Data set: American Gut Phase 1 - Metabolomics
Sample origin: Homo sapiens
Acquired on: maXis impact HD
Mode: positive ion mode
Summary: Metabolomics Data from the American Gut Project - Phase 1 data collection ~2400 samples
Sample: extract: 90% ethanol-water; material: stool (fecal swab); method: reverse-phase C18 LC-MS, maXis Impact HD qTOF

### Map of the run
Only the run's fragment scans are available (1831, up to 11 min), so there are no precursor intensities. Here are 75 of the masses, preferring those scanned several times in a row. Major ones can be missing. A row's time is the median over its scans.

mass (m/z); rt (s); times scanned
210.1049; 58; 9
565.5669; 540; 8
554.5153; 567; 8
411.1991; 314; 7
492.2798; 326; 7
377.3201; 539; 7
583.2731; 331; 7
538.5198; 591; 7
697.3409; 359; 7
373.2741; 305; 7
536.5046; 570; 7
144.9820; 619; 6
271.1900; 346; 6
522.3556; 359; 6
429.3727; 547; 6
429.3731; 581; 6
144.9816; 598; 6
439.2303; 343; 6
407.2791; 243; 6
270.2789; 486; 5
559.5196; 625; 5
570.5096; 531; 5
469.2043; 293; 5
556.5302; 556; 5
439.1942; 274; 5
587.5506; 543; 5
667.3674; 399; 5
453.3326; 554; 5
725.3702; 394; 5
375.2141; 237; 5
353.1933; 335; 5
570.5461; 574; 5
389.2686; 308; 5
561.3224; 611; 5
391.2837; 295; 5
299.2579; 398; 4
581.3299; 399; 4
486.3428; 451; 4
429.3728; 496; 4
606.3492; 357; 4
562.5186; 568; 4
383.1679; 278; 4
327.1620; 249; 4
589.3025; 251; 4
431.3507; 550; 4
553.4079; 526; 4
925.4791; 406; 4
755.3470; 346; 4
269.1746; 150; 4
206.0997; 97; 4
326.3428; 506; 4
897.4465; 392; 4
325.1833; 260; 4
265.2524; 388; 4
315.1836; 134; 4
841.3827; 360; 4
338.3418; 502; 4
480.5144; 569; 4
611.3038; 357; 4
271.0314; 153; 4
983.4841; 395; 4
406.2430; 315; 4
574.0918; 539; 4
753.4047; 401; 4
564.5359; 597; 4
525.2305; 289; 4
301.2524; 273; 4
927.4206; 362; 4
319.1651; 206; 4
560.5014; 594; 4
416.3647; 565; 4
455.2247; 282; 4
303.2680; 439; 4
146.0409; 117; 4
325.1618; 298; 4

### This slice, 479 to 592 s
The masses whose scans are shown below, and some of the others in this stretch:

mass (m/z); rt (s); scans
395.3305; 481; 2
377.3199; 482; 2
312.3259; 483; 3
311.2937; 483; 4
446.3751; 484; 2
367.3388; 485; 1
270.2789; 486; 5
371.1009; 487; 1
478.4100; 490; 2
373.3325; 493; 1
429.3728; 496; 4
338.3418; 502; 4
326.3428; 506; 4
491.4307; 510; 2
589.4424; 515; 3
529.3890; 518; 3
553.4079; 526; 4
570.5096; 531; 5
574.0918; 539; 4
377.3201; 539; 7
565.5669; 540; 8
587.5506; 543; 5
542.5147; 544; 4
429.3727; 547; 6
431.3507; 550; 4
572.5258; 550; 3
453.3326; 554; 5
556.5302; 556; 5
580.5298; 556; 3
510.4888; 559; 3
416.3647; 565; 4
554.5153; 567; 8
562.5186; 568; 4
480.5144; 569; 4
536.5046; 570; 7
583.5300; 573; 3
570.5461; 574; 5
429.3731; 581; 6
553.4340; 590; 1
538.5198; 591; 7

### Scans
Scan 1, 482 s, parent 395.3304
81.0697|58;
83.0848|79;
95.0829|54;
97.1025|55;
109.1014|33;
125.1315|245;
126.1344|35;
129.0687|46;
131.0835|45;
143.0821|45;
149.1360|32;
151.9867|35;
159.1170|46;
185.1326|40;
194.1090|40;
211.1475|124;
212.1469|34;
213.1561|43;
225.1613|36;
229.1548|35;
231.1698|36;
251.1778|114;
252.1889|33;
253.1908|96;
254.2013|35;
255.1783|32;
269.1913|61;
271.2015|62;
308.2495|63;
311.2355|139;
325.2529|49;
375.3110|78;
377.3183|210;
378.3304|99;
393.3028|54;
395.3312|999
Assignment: Mass differences fit H2O to 377.3183. Small ions: 159.1170 C12H15+, 129.0687 C10H9+, 125.1315 C9H17+, 109.1014 C8H13+, 83.0848 C6H11+, 81.0697 C6H9+.

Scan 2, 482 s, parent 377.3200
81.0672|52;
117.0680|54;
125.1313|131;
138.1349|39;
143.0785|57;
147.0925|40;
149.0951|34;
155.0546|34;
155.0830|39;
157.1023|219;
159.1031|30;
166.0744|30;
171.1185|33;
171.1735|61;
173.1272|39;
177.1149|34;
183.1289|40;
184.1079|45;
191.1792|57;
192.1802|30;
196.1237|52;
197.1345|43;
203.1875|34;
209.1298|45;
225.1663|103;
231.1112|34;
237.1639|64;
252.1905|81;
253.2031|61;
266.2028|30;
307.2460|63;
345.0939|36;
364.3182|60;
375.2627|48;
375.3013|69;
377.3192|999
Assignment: Best ion formula, uncertain: C28H41+. A better scan would help confirm this.

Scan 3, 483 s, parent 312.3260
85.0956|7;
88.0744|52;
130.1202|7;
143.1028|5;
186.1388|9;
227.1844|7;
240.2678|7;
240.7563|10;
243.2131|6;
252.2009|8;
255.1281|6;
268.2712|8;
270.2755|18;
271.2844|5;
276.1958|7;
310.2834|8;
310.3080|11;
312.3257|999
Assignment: Best ion formula, uncertain: C20H42NO+.

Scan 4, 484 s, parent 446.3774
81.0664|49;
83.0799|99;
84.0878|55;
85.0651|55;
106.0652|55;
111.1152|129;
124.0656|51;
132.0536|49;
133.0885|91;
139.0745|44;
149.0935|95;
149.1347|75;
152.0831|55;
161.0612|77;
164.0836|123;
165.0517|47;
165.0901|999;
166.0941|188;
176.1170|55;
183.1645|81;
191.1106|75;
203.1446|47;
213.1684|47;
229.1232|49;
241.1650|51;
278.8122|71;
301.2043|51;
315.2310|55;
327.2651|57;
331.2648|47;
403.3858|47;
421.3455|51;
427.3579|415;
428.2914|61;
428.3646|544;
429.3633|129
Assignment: Mass differences fit H2O to 428.3646. Small ions: 106.0652 C7H8N+, 85.0651 C5H9O+.

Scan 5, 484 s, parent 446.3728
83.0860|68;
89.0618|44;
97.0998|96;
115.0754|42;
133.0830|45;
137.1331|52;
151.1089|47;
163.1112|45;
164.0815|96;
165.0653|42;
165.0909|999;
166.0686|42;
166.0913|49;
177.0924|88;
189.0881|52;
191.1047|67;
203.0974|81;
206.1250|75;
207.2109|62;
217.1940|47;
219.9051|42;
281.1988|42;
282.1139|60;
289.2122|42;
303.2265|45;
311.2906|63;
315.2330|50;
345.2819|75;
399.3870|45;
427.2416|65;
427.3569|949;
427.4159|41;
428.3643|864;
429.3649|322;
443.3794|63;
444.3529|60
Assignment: Best ion formula, uncertain: C27H48N3O2+. A better scan would help confirm this.

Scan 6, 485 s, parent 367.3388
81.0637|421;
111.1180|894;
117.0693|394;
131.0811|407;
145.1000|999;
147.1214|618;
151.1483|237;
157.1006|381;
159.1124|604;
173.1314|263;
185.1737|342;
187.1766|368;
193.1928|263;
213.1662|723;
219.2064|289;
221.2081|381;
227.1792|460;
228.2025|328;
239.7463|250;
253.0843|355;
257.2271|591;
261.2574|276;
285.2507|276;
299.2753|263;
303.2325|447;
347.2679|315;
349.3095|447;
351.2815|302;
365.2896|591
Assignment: Mass differences fit C5H8 to 299.2753. Small ions: 159.1124 C7H15N2O2+, 157.1006 C12H13+, 151.1483 C11H19+, 145.1000 C11H13+, 131.0811 C5H11N2O2+, 117.0693 C9H9+.

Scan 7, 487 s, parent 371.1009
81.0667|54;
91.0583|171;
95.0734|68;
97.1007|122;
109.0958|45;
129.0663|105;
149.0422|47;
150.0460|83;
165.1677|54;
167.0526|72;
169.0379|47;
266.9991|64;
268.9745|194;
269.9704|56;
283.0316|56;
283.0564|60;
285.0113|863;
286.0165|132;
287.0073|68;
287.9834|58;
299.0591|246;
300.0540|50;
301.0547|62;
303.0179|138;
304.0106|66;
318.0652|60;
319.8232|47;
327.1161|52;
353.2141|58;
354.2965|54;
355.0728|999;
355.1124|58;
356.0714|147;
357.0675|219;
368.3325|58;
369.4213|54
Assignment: Likely siloxane background ion.

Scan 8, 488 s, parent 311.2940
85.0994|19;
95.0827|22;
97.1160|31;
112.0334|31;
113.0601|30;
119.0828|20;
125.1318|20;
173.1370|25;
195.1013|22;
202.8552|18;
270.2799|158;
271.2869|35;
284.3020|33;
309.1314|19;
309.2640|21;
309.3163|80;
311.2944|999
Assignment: Best ion formula, uncertain: C20H39O2+. A better scan would help confirm this.

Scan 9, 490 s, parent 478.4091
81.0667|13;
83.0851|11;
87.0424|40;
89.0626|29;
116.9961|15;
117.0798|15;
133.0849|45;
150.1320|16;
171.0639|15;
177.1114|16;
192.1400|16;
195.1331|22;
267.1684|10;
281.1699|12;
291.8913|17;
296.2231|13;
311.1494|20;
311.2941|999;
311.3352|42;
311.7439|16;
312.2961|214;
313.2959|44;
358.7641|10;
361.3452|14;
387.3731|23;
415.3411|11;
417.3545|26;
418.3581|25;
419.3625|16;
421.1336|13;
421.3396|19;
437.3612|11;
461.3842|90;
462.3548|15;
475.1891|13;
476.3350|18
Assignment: Composition C26H56NO6+; not identified further. Much of the strong signal is not assigned to this ion.

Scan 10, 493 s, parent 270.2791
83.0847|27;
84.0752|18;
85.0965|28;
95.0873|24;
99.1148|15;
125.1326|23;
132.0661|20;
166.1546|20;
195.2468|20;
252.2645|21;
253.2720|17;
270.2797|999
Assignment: Composition C17H36NO+; not identified further.

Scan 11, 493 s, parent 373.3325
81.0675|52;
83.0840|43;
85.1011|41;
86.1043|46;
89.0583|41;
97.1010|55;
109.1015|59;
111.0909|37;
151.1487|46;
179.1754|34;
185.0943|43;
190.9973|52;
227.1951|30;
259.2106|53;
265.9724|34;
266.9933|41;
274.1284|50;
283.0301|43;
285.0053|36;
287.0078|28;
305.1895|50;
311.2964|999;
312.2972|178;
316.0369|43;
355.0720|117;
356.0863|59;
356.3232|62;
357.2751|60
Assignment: Best ion formula, uncertain: C22H45O4+. A better scan would help confirm this.

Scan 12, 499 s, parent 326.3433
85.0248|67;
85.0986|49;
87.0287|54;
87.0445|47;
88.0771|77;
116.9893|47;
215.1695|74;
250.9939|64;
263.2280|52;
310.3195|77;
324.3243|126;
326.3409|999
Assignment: Best ion formula, uncertain: C21H44NO+. A better scan would help confirm this.

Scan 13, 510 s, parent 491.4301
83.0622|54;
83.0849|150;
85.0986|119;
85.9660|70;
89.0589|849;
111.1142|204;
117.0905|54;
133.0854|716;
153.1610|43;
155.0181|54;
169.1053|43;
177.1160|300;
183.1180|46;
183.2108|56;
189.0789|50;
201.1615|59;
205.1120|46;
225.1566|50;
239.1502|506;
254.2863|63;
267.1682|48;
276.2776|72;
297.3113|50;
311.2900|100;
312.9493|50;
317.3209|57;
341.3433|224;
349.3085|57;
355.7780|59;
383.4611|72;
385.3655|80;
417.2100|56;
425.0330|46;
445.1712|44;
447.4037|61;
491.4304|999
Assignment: Likely formula C28H58O6 ([M+H]+, ion C28H59O6+). Class: Organooxygen compounds.
Assigned peaks: 491.4304: C28H59O6+ precursor; 447.4037: C26H55O5+; 385.3655: C24H49O3+; 183.2108: C13H27+; 117.0905: C6H13O2+; 83.0849: C6H11+
Structure candidates for C28H58O6 [M+H]+, most likely first: 2-[2-[2-[2-(2-octadecoxyethoxy)ethoxy]ethoxy]ethoxy]ethanol, CCCCCCCCCCCCCCCCCCOCCOCCOCCOCCOCCO 46%; something else 54%

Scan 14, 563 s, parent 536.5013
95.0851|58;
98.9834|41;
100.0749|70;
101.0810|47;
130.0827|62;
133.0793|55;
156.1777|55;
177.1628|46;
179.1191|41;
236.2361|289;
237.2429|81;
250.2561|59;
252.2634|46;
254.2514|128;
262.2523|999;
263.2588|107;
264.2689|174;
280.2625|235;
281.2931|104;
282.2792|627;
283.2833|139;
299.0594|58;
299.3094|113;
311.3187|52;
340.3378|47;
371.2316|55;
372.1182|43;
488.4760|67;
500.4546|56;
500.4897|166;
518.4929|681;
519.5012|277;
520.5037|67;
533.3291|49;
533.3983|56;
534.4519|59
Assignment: Likely formula C34H65NO3 ([M+H]+, ion C34H66NO3+). Class: Sphingolipids.
Assigned peaks: 518.4929: C34H64NO2+; 282.2792: C18H36NO+; 280.2625: C18H34NO+; 264.2689: C18H34N+; 262.2523: C18H32N+; 236.2361: C16H30N+; 177.1628: C13H21+; 100.0749: C5H10NO+; 95.0851: C7H11+

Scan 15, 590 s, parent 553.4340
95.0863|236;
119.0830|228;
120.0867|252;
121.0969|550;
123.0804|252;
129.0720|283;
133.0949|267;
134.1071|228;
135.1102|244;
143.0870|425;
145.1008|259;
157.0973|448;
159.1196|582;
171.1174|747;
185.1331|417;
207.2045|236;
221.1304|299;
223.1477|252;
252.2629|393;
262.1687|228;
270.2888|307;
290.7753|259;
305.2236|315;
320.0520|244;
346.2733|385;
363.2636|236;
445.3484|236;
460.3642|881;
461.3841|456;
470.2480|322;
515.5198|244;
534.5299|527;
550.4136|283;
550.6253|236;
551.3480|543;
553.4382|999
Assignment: Small ions: 145.1008 C11H13+, 123.0804 C8H11O+, 121.0969 C4H13N2O2+.

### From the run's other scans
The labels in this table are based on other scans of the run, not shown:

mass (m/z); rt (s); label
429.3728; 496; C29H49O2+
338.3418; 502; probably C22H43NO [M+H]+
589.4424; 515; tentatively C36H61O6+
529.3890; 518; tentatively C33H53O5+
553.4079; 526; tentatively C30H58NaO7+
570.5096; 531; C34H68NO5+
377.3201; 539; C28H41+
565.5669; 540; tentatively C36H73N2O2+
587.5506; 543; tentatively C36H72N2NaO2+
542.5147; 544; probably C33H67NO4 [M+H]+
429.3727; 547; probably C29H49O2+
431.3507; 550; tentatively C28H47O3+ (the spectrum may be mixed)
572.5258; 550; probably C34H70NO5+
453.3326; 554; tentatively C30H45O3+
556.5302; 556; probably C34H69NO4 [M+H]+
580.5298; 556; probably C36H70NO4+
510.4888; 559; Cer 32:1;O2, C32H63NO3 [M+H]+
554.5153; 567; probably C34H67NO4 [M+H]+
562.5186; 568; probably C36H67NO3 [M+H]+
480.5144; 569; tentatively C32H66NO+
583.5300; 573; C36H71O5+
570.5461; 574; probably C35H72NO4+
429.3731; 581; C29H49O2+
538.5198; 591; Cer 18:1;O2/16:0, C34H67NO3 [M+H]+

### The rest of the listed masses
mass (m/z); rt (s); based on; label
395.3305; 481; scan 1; unlabelled
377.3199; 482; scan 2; tentatively C28H41+
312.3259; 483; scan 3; tentatively C20H42NO+
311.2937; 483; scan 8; tentatively C20H39O2+
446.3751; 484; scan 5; tentatively C27H48N3O2+
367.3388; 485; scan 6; unlabelled
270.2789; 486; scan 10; probably C17H36NO+
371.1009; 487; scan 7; probably a siloxane background ion
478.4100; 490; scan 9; probably C26H56NO6+ (the spectrum may be mixed)
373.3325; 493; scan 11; tentatively C22H45O4+
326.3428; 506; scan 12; tentatively C21H44NO+
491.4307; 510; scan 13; probably C28H58O6 [M+H]+
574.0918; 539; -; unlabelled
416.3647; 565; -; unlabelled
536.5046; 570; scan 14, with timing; probably [M+H-H2O]+ of the molecule that gives 554.5153 (C34H67NO4)
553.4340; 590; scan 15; unlabelled

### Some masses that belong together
- At 567 s, 2 masses probably come from one molecule, C34H67NO4: 554.5153 [M+H]+ and 536.5046 [M+H-H2O]+.